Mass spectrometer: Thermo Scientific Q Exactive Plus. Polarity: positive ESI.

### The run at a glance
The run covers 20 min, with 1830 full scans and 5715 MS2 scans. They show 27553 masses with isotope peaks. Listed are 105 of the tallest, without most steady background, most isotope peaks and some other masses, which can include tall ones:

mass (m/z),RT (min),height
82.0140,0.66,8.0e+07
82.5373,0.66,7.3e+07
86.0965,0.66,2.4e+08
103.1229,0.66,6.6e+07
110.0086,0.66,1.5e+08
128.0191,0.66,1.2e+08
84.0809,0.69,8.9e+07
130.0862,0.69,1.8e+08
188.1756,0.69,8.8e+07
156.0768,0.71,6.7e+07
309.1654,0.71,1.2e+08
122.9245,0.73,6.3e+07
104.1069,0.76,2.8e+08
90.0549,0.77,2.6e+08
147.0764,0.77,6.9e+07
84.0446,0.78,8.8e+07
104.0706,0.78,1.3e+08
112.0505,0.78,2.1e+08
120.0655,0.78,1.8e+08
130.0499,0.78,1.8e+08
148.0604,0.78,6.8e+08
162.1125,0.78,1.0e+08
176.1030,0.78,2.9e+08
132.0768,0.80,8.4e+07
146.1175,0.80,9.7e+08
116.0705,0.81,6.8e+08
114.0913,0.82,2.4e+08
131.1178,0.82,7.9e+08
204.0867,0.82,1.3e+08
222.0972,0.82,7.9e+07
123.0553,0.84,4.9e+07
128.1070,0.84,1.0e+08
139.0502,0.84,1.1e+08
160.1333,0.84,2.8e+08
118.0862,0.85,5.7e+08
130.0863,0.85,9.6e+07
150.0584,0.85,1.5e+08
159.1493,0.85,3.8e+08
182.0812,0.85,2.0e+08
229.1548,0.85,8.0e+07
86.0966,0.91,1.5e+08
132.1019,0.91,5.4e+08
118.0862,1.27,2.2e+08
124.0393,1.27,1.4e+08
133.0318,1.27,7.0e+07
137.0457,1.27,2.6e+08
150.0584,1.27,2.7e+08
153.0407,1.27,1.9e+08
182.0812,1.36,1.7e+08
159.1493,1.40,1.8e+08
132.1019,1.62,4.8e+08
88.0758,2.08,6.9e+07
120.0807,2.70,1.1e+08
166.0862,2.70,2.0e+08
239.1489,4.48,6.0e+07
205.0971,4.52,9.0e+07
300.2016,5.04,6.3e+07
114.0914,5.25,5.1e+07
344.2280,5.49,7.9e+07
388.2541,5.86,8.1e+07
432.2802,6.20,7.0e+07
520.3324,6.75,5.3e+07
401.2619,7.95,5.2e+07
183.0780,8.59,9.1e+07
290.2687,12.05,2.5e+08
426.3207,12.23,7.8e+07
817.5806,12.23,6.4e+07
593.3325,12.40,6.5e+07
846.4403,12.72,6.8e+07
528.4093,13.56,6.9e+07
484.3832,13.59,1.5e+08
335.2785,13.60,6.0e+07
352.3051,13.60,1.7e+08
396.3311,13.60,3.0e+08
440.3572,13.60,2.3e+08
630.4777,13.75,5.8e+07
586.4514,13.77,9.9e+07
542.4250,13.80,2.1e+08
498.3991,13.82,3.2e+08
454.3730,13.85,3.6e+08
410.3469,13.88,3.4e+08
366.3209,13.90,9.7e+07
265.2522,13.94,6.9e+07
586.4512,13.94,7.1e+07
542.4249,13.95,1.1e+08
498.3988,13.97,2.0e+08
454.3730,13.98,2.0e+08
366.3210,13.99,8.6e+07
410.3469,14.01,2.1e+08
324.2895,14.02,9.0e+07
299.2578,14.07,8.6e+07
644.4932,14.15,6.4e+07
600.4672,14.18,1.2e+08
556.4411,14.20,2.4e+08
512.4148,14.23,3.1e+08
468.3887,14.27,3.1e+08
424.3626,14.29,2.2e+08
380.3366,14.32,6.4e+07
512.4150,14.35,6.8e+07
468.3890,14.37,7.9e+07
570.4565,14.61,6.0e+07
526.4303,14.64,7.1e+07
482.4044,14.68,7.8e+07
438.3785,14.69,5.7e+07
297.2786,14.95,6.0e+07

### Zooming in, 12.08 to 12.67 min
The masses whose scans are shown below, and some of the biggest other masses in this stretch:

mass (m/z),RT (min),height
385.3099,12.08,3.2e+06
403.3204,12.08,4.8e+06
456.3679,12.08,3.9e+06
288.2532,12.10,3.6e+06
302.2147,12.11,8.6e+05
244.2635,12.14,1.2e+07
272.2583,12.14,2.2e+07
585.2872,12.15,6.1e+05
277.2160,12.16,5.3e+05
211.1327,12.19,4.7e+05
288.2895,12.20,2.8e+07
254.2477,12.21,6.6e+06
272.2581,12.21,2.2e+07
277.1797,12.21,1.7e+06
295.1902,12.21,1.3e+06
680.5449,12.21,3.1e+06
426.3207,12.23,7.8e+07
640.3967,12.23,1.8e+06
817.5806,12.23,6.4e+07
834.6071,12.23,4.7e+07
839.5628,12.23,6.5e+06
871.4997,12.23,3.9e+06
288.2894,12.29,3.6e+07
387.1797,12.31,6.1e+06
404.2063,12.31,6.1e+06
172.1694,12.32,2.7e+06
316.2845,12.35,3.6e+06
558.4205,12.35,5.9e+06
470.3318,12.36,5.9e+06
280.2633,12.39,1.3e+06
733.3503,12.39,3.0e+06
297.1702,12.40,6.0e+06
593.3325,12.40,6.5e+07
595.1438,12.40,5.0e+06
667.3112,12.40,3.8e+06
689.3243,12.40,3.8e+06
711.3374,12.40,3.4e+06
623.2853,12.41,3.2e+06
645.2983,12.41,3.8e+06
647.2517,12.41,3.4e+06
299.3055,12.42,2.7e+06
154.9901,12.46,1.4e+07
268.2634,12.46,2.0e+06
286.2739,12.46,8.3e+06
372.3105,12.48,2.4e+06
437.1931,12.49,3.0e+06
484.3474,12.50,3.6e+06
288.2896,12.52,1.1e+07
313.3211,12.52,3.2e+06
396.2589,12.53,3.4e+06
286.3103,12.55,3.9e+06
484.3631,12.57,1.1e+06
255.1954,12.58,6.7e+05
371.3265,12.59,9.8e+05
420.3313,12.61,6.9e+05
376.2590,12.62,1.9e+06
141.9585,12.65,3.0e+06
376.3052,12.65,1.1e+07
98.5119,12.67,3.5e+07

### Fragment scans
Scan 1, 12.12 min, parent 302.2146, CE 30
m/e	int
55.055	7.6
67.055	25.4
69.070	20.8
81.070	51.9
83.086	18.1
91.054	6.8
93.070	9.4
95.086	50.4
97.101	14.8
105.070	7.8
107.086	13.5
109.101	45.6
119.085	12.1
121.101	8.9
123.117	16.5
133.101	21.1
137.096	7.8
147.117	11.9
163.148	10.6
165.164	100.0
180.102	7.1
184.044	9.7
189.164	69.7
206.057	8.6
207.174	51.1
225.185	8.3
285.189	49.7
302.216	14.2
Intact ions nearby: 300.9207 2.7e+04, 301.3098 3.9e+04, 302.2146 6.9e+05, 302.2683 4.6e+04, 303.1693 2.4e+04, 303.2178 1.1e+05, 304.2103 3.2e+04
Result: Tentative composition C16H32NO2S+. Estimated probability 0.81.
Annotated peaks:
  55.055 = C4H7+
  67.055 = C5H7+
  69.070 = C5H9+
  81.070 = C6H9+
  83.086 = C6H11+
  91.054 = C7H7+
  93.070 = C7H9+
  95.086 = C7H11+
  97.101 = C7H13+
  105.070 = C8H9+
  107.086 = C8H11+
  109.101 = C8H13+
  119.085 = C9H11+
  121.101 = C9H13+
  123.117 = C9H15+
  137.096 = C9H13O+
  147.117 = C11H15+
  163.148 = C12H19+
  165.164 = C12H21+
  189.164 = C14H21+
  207.174 = C14H23O+
  225.185 = C14H25O2+ loss of C2H7NS
  285.189 = C16H29O2S+ loss of NH3
  302.216 = C16H32NO2S+ precursor

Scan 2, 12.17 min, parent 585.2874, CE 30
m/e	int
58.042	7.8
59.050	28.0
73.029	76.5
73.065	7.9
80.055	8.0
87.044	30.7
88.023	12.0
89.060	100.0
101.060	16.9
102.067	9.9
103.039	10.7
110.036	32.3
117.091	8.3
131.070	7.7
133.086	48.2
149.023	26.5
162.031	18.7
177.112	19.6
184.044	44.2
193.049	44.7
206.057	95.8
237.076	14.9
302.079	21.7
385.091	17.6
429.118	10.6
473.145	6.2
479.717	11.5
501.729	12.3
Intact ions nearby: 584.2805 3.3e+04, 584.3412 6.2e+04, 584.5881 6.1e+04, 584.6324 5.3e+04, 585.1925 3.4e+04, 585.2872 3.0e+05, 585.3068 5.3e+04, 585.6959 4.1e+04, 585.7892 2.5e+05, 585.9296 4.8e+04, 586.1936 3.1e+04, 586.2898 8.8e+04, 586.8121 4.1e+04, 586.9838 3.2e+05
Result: Small ions: 131.070 C6H11O3+, 117.091 C6H13O2+, 103.039 C4H7O3+, 101.060 C5H9O2+, 89.060 C4H9O2+, 87.044 C4H7O2+, 73.065 C4H9O+, 73.029 C3H5O2+, 59.050 C3H7O+. The spectrum may be mixed.

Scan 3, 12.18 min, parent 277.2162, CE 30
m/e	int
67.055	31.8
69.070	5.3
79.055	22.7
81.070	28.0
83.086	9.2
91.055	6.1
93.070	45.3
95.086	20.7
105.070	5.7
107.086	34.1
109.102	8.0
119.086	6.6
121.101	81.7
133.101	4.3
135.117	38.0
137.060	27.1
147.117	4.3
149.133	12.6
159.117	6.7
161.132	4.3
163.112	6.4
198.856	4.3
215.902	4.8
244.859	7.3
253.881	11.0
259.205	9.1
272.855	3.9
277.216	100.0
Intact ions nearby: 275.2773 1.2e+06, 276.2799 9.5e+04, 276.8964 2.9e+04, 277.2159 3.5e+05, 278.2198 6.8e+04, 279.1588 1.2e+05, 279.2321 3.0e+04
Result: The ion is C18H29O2+. Estimated probability 1.00. Class: Fatty Acyls.
Annotated peaks:
  67.055 = C5H7+
  69.070 = C5H9+
  79.055 = C6H7+
  81.070 = C6H9+
  83.086 = C6H11+
  91.055 = C7H7+
  93.070 = C7H9+
  95.086 = C7H11+
  105.070 = C8H9+
  107.086 = C8H11+
  109.102 = C8H13+
  119.086 = C9H11+
  121.101 = C9H13+
  135.117 = C10H15+
  137.060 = C8H9O2+
  147.117 = C11H15+
  149.133 = C11H17+
  159.117 = C12H15+
  161.132 = C12H17+
  163.112 = C11H15O+
  259.205 = C18H27O+ loss of H2O
  277.216 = C18H29O2+ precursor

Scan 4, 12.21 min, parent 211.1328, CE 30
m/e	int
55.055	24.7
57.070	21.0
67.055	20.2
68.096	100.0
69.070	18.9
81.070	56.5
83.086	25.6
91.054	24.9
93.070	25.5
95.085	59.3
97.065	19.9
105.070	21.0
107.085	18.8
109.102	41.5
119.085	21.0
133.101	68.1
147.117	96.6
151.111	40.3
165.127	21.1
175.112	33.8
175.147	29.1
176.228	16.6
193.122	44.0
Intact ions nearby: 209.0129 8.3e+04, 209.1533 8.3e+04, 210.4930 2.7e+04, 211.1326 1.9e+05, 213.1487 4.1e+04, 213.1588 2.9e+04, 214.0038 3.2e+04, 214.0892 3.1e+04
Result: Likely formula C12H18O3 ([M+H]+, ion C12H19O3+). Estimated probability 0.89.
Structure candidates for C12H18O3 [M+H]+, most likely first:
  Jasmonic acid, CCC=CCC1C(=O)CCC1CC(=O)O 26%
  Dihydro-3-(2-octenyl)-2,5-furandione, CCCCCC=CCC1CC(=O)OC1=O 6%
  1-oxacyclotridec-9-ene-2,13-dione, O=C1CCC=CCCCCCCC(=O)O1 5%
  furan-2-ylmethyl heptanoate, CCCCCCC(=O)OCc1ccco1 4%
  other 59%
Annotated peaks:
  55.055 = C4H7+
  57.070 = C4H9+
  67.055 = C5H7+
  69.070 = C5H9+
  81.070 = C6H9+
  83.086 = C6H11+
  91.054 = C7H7+
  93.070 = C7H9+
  95.085 = C7H11+
  97.065 = C6H9O+
  105.070 = C8H9+
  107.085 = C8H11+
  109.102 = C8H13+
  119.085 = C9H11+ loss of C3H8O3
  147.117 = C11H15+ loss of CH2O2 + H2O
  151.111 = C10H15O+ loss of C2H4O2
  165.127 = C11H17O+ loss of CH2O2
  175.112 = C12H15O+ loss of 2 H2O
  193.122 = C12H17O2+ loss of H2O

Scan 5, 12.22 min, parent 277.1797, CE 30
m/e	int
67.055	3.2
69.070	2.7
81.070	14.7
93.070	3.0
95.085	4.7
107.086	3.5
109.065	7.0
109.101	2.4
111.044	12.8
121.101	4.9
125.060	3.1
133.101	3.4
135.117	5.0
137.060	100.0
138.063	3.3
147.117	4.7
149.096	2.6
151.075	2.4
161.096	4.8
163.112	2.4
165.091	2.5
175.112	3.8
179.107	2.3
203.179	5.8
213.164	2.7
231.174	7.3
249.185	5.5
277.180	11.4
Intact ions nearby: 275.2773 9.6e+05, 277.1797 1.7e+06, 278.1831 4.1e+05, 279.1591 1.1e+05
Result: The ion is C17H25O3+. Estimated probability 1.00.
Annotated peaks:
  81.070 = C6H9+
  95.085 = C7H11+
  109.065 = C7H9O+
  111.044 = C6H7O2+
  121.101 = C9H13+
  135.117 = C10H15+
  137.060 = C8H9O2+
  147.117 = C11H15+
  161.096 = C11H13O+
  203.179 = C15H23+ loss of C2H2O3
  231.174 = C16H23O+ loss of CH2O2
  249.185 = C16H25O2+ loss of CO
  277.180 = C17H25O3+ precursor

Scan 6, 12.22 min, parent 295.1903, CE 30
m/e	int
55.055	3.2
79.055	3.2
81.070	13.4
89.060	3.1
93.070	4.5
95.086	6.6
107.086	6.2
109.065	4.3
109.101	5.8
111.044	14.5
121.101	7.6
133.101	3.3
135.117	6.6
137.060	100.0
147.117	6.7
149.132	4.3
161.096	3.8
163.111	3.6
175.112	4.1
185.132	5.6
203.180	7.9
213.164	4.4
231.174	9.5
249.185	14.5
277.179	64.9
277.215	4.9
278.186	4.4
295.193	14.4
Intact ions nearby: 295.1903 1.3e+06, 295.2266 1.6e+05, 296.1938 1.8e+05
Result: The ion is C17H27O4+. Estimated probability 0.99.
Annotated peaks:
  81.070 = C6H9+
  93.070 = C7H9+
  95.086 = C7H11+
  107.086 = C8H11+
  109.065 = C7H9O+
  109.101 = C8H13+
  111.044 = C6H7O2+
  121.101 = C9H13+
  135.117 = C10H15+
  137.060 = C8H9O2+
  147.117 = C11H15+
  149.132 = C11H17+
  175.112 = C12H15O+
  185.132 = C14H17+
  203.180 = C15H23+ loss of C2H4O4
  213.164 = C16H21+
  231.174 = C16H23O+ loss of CH2O2 + H2O
  249.185 = C16H25O2+ loss of CH2O2
  277.179 = C17H25O3+ loss of H2O
  295.193 = C17H27O4+ precursor

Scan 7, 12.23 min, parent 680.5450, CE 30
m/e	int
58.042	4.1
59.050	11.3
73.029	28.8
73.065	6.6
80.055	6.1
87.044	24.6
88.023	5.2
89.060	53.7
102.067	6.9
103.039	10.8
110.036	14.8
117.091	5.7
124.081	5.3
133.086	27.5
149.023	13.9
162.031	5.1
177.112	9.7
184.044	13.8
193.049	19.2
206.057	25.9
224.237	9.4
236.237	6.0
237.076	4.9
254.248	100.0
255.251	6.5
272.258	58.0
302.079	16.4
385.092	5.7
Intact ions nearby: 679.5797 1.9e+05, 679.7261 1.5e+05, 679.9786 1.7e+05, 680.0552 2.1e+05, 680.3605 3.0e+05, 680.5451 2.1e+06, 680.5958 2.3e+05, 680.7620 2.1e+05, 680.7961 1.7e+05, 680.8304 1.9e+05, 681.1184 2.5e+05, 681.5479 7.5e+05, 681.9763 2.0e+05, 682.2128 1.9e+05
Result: Small ions: 117.091 C6H13O2+, 103.039 C4H7O3+, 89.060 C4H9O2+, 87.044 C4H7O2+, 73.065 C4H9O+, 73.029 C3H5O2+, 59.050 C3H7O+.

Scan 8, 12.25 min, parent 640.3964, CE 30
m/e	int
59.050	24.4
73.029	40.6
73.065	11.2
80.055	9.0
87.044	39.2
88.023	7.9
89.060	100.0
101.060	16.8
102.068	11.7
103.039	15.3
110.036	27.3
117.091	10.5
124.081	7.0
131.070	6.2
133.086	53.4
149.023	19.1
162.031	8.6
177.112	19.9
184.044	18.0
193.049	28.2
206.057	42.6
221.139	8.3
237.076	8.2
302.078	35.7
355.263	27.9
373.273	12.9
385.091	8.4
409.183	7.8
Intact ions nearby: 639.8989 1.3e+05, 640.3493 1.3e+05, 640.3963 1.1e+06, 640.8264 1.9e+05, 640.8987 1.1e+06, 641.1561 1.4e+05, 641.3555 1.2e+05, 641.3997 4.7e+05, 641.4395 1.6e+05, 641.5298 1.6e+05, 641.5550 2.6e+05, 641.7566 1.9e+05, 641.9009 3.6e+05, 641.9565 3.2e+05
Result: Tentative formulas, best first: C34H59NO8P+ 0.62. The first would be C34H58NO8P as [M+H]+. Under C34H59NO8P+: fragment formulas: 373.273 C24H37O3+, 355.263 C24H35O2+, 302.078 C12H17NO6P+, 237.076 C12H13O5+, 206.057 C7H13NO4P+, 193.049 C10H9O4+, 162.031 C5H9NO3P+, 149.023 C8H5O3+, 131.070 C6H11O3+, 117.091 C6H13O2+, 103.039 C4H7O3+, 101.060 C5H9O2+, 87.044 C4H7O2+, 73.065 C4H9O+, 73.029 C3H5O2+, 59.050 C3H7O+. The spectrum may be mixed.

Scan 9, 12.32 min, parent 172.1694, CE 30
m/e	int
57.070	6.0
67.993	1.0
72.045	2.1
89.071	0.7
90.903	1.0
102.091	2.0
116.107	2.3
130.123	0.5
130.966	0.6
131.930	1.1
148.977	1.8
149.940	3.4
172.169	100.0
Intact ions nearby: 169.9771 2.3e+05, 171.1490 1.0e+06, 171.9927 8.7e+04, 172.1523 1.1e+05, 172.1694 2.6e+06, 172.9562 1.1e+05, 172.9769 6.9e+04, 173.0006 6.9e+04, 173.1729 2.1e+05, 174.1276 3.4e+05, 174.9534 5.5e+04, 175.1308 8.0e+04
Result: Likely formula C10H21NO ([M+H]+, ion C10H22NO+). Estimated probability 0.99.
Structure candidates for C10H21NO [M+H]+, most likely first:
  N,N-Dimethyloctanamide, CCCCCCCC(=O)N(C)C 18%
  other 82%
Annotated peaks:
  57.070 = C4H9+
  72.045 = C3H6NO+
  102.091 = C5H12NO+ loss of C5H10
  116.107 = C6H14NO+ loss of C4H8
  130.123 = C7H16NO+ loss of C3H6
  172.169 = C10H22NO+ precursor

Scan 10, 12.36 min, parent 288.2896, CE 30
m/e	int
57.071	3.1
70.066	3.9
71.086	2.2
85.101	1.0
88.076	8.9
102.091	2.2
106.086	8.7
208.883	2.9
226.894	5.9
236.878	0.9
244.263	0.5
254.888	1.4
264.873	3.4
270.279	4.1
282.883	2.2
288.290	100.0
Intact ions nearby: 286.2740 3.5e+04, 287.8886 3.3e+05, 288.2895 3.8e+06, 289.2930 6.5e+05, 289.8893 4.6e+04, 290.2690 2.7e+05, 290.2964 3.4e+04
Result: The ion is C17H38NO2+. Estimated probability 0.98.
Annotated peaks:
  57.071 = C4H9+
  71.086 = C5H11+
  85.101 = C6H13+
  244.263 = C15H34NO+ loss of C2H4O
  270.279 = C17H36NO+ loss of H2O
  288.290 = C17H38NO2+ precursor

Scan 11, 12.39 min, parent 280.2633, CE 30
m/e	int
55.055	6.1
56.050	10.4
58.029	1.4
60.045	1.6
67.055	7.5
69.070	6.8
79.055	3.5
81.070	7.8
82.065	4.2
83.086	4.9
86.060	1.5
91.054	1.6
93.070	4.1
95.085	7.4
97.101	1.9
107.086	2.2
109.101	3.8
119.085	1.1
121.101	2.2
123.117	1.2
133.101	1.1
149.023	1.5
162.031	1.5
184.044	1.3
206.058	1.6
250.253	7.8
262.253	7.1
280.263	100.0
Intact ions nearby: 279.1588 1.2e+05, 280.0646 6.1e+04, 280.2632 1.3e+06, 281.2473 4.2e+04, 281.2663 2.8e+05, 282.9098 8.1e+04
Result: The ion is C18H34NO+. Estimated probability 0.99.
Annotated peaks:
  55.055 = C4H7+
  56.050 = C3H6N+
  58.029 = C2H4NO+
  60.045 = C2H6NO+
  67.055 = C5H7+
  69.070 = C5H9+
  79.055 = C6H7+
  81.070 = C6H9+
  82.065 = C5H8N+
  83.086 = C6H11+
  86.060 = C4H8NO+
  91.054 = C7H7+
  93.070 = C7H9+
  95.085 = C7H11+
  97.101 = C7H13+
  107.086 = C8H11+
  109.101 = C8H13+
  119.085 = C9H11+
  121.101 = C9H13+
  123.117 = C9H15+
  250.253 = C17H32N+ loss of CH2O
  262.253 = C18H32N+ loss of H2O
  280.263 = C18H34NO+ precursor

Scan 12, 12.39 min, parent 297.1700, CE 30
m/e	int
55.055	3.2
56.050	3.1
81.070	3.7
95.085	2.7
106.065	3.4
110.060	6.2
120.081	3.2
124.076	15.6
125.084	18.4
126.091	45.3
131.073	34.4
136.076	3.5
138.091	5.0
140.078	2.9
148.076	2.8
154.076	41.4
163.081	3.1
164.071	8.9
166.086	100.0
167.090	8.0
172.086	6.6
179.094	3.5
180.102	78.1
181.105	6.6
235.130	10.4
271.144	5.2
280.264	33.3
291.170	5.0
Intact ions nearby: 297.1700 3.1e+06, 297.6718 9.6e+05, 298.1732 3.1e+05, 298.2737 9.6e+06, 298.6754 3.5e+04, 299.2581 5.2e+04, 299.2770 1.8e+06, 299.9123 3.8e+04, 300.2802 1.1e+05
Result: Reads as multiply charged ion. This ion alone may not settle the call. Estimated probability 0.90.

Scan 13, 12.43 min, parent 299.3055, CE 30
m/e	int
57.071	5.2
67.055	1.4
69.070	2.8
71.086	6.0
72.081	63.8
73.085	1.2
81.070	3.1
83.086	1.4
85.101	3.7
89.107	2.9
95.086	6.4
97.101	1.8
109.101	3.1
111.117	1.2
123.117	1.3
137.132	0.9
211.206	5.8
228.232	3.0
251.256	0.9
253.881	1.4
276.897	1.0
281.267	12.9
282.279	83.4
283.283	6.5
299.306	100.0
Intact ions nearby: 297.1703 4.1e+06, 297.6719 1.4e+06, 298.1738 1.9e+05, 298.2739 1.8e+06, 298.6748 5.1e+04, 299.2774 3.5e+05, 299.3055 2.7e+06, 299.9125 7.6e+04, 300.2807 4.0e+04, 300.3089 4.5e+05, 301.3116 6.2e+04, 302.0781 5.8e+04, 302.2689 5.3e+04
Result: Likely formula C18H38N2O ([M+H]+, ion C18H39N2O+). Estimated probability 1.00.
Annotated peaks:
  57.071 = C4H9+
  71.086 = C5H11+
  72.081 = C4H10N+
  85.101 = C6H13+
  95.086 = C7H11+
  211.206 = C14H27O+ loss of C4H12N2
  282.279 = C18H36NO+ loss of NH3
  299.306 = C18H39N2O+ precursor

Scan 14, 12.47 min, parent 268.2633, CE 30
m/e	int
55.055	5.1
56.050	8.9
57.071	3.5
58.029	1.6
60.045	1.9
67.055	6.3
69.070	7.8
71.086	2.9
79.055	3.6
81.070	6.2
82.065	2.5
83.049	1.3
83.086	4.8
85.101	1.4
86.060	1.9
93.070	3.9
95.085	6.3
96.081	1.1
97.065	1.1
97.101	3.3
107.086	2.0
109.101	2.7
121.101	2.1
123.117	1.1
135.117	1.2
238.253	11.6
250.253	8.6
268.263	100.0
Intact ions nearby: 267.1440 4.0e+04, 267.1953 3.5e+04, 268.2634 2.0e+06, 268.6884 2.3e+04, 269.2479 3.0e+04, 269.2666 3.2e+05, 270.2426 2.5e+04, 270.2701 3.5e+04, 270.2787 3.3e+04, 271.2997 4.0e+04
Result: The ion is C17H34NO+. Estimated probability 1.00.
Annotated peaks:
  55.055 = C4H7+
  56.050 = C3H6N+
  57.071 = C4H9+
  58.029 = C2H4NO+
  60.045 = C2H6NO+
  67.055 = C5H7+
  69.070 = C5H9+
  71.086 = C5H11+
  79.055 = C6H7+
  81.070 = C6H9+
  82.065 = C5H8N+
  83.049 = C5H7O+
  83.086 = C6H11+
  85.101 = C6H13+
  86.060 = C4H8NO+
  93.070 = C7H9+
  95.085 = C7H11+
  96.081 = C6H10N+
  97.065 = C6H9O+
  97.101 = C7H13+
  107.086 = C8H11+
  109.101 = C8H13+
  121.101 = C9H13+
  123.117 = C9H15+
  135.117 = C10H15+
  238.253 = C16H32N+ loss of CH2O
  250.253 = C17H32N+ loss of H2O
  268.263 = C17H34NO+ precursor

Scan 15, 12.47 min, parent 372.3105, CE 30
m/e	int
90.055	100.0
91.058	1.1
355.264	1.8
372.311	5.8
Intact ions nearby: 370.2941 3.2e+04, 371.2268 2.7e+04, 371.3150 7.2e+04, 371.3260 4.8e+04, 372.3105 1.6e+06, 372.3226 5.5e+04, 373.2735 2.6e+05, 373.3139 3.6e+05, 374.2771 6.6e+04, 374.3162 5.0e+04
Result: Tentative composition C21H42NO4+. Estimated probability 0.90.
Annotated peaks:
  90.055 = C3H8NO2+
  372.311 = C21H42NO4+ precursor

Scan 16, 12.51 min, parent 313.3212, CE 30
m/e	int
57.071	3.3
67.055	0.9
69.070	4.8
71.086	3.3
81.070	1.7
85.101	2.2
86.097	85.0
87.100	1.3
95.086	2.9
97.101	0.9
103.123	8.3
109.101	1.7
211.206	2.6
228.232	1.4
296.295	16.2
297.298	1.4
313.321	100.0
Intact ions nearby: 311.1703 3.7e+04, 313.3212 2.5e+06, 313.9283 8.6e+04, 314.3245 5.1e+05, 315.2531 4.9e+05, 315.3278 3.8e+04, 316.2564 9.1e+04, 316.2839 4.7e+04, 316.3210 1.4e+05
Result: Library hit: CCCCCCCCCCCCCC(=O)NCCCCCN; C19H40N2O; [M+H]+. Branching and double-bond position are not determined by this spectrum.
Annotated peaks:
  57.071 = C4H9+
  69.070 = C5H9+
  71.086 = C5H11+
  81.070 = C6H9+
  85.101 = C6H13+
  86.097 = C5H12N+
  95.086 = C7H11+
  103.123 = C5H15N2+
  109.101 = C8H13+
  211.206 = C14H27O+
  228.232 = C14H30NO+ loss of C5H11N
  296.295 = C19H38NO+ loss of NH3
  313.321 = C19H41N2O+ precursor

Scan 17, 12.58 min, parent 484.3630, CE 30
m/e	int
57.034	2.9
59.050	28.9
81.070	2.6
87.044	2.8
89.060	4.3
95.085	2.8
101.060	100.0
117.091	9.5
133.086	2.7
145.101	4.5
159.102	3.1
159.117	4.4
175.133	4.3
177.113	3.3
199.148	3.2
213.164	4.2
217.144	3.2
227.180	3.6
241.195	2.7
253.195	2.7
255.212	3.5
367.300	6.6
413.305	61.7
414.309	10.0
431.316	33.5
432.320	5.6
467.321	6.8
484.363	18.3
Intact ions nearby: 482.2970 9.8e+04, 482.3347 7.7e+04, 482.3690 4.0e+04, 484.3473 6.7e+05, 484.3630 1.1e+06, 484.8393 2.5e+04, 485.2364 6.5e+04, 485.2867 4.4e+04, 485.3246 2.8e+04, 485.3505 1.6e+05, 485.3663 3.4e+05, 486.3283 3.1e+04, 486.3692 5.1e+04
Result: Likely formula C27H46O6 ([M+NH4]+, ion C27H50NO6+). Estimated probability 0.91.
Structure candidates for C27H46O6 [M+NH4]+, most likely first:
  CC(CCC(O)C(C)C(=O)O)C1CCC2C3C(O)CC4CC(O)CCC4(C)C3CC(O)C12C 13%
  CC(CCCC(C)(O)C(=O)O)C1CCC2C3C(O)CC4CC(O)CCC4(C)C3CC(O)C12C 11%
  CC(CCC(O)C(C)C(=O)O)C1C(O)CC2C3C(O)CC4CC(O)CCC4(C)C3CCC21C 3%
  other 73%
Annotated peaks:
  59.050 = C3H7O+
  101.060 = C5H9O2+
  117.091 = C6H13O2+
  145.101 = C11H13+
  159.117 = C12H15+
  175.133 = C9H19O3+
  213.164 = C16H21+
  367.300 = C26H39O+
  413.305 = C27H41O3+
  431.316 = C27H43O4+ loss of 2 H2O + NH3
  484.363 = C27H50NO6+ precursor

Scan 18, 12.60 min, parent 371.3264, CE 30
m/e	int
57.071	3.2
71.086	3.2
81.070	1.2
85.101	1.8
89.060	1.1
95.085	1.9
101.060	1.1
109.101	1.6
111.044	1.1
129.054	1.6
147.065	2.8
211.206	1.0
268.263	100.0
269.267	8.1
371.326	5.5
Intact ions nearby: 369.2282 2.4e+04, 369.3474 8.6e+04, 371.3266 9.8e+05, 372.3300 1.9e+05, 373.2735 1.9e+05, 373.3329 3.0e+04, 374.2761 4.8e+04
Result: The ion is C21H43N2O3+. Estimated probability 1.00.
Annotated peaks:
  268.263 = C17H34NO+
  371.326 = C21H43N2O3+ precursor

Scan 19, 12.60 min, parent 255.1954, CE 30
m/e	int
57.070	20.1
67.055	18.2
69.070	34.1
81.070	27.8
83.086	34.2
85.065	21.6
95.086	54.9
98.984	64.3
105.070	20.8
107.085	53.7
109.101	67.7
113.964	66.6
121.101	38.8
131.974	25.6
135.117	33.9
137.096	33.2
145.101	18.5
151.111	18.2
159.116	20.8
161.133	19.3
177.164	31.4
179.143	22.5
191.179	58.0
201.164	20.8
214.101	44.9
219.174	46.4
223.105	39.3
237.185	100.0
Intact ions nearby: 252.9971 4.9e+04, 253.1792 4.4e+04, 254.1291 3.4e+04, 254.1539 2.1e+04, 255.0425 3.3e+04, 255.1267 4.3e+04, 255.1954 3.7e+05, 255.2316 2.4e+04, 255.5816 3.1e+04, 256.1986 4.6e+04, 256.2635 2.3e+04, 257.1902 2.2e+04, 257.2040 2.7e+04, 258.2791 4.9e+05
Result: Likely formula C15H26O3 ([M+H]+, ion C15H27O3+). Estimated probability 0.91.
Annotated peaks:
  57.070 = C4H9+
  67.055 = C5H7+
  69.070 = C5H9+
  81.070 = C6H9+
  83.086 = C6H11+
  85.065 = C5H9O+
  95.086 = C7H11+
  105.070 = C8H9+
  107.085 = C8H11+
  109.101 = C8H13+
  121.101 = C9H13+
  135.117 = C10H15+
  137.096 = C9H13O+
  151.111 = C10H15O+
  159.116 = C12H15+
  161.133 = C12H17+
  177.164 = C13H21+ loss of C2H6O3
  179.143 = C12H19O+ loss of C3H8O2
  191.179 = C14H23+ loss of CH2O2 + H2O
  201.164 = C15H21+ loss of 3 H2O
  219.174 = C15H23O+ loss of 2 H2O
  237.185 = C15H25O2+ loss of H2O

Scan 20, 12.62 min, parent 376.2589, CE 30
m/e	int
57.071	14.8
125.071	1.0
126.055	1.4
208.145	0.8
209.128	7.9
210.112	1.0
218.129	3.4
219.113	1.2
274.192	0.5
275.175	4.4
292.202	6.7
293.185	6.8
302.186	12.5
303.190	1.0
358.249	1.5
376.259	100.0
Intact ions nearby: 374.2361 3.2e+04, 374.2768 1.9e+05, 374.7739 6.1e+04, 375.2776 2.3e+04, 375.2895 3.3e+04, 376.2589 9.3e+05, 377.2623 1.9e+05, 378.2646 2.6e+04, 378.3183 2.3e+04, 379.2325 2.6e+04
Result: The ion is C21H34N3O3+. Estimated probability 0.97.
Annotated peaks:
  57.071 = C4H9+
  125.071 = C6H9N2O+
  126.055 = C6H8NO2+
  208.145 = C11H18N3O+
  209.128 = C11H17N2O2+
  210.112 = C11H16NO3+
  218.129 = C12H16N3O+
  219.113 = C12H15N2O2+
  275.175 = C16H23N2O2+
  292.202 = C16H26N3O2+ loss of C5H8O
  293.185 = C16H25N2O3+ loss of C5H9N
  302.186 = C17H24N3O2+ loss of C4H10O
  358.249 = C21H32N3O2+ loss of H2O
  376.259 = C21H34N3O3+ precursor

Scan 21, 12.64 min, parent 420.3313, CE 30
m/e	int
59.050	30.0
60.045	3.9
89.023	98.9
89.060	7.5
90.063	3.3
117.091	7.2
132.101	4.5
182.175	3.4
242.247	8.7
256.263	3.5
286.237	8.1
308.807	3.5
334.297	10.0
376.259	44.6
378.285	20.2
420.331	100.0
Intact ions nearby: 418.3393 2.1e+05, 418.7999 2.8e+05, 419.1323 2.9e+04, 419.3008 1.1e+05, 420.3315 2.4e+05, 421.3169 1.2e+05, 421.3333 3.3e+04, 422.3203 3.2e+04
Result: Mass differences fit C3H6 to 378.285. Small ions: 117.091 C6H13O2+, 89.060 C4H9O2+, 89.023 C3H5O3+, 59.050 C3H7O+.

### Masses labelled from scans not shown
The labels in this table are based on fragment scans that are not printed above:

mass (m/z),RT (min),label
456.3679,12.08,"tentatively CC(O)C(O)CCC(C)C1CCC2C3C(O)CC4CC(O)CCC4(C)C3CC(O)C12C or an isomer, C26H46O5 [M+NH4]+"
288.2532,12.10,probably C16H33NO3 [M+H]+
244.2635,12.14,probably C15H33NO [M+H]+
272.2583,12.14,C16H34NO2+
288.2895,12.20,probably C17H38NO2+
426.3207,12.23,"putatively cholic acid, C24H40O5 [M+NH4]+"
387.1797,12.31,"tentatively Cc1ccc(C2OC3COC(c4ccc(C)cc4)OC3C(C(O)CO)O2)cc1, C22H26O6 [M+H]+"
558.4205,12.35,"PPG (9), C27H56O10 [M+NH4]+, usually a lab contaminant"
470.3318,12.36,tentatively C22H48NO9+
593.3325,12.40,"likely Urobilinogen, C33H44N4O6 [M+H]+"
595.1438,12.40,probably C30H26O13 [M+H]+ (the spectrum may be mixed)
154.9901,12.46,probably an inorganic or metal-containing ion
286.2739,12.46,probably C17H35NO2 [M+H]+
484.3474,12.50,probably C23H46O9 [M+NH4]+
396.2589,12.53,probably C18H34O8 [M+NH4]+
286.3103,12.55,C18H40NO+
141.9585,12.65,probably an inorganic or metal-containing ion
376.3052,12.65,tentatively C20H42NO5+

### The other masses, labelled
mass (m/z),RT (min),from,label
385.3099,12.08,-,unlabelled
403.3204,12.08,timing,probably [M+H-2H2O]+ of the molecule that gives 456.3679 (C26H46O5)
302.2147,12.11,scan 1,tentatively C16H32NO2S+
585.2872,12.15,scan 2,unlabelled
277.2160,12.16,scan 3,C18H29O2+
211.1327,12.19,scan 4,probably C12H18O3 [M+H]+
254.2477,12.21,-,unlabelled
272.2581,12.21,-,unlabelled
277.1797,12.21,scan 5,C17H25O3+
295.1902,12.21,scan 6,C17H27O4+
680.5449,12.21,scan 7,unlabelled
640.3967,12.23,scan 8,unlabelled
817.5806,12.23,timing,probably [2M+H]+ of the molecule that gives 426.3207 (putatively cholic acid)
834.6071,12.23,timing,probably [2M+NH4]+ of the molecule that gives 426.3207 (putatively cholic acid)
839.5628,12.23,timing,probably [2M+Na]+ of the molecule that gives 426.3207 (putatively cholic acid)
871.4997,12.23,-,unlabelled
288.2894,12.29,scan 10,C17H38NO2+
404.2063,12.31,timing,probably [M+NH4]+ of the molecule that gives 387.1797 (C22H26O6)
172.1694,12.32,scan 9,probably C10H21NO [M+H]+
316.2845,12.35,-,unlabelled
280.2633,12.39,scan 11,C18H34NO+
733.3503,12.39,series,"likely a PEG-type polymer or detergent, one of a series with steps of C2H4O"
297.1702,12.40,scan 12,probably a multiply charged ion
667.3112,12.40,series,"likely a PEG-type polymer or detergent, one of a series with steps of C2H4O"
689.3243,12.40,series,"likely a PEG-type polymer or detergent, one of a series with steps of C2H4O"
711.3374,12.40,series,"likely a PEG-type polymer or detergent, one of a series with steps of C2H4O"
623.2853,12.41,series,"likely a PEG-type polymer or detergent, one of a series with steps of C2H4O"
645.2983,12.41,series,"likely a PEG-type polymer or detergent, one of a series with steps of C2H4O"
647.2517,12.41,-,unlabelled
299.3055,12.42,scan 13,probably C18H38N2O [M+H]+
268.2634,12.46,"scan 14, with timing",probably [M+H-H2O]+ of the molecule that gives 286.2739 (C17H35NO2)
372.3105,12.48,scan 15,tentatively C21H42NO4+
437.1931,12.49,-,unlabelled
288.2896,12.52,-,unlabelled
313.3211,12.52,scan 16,"putatively CCCCCCCCCCCCCC(=O)NCCCCCN or an isomer, C19H40N2O [M+H]+"
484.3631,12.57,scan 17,probably C27H46O6 [M+NH4]+
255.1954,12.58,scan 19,probably C15H26O3 [M+H]+
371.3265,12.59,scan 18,C21H43N2O3+
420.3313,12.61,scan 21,unlabelled
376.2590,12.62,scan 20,C21H34N3O3+
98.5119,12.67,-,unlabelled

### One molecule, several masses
- At 12.08 min, 2 masses probably come from one molecule, tentatively CC(O)C(O)CCC(C)C1CCC2C3C(O)CC4CC(O)CCC4(C)C3CC(O)C12C or an isomer (C26H46O5): 456.3679 [M+NH4]+ and 403.3204 [M+H-2H2O]+.
- At 12.23 min, 4 masses probably come from one molecule, putatively cholic acid (C24H40O5): 426.3207 [M+NH4]+, 817.5806 [2M+H]+, 839.5628 [2M+Na]+ and 834.6071 [2M+NH4]+.
- At 12.31 min, 2 masses probably come from one molecule, tentatively Cc1ccc(C2OC3COC(c4ccc(C)cc4)OC3C(C(O)CO)O2)cc1 (C22H26O6): 387.1797 [M+H]+ and 404.2063 [M+NH4]+.
- At 12.46 min, 2 masses probably come from one molecule, C17H35NO2: 286.2739 [M+H]+ and 268.2634 [M+H-H2O]+.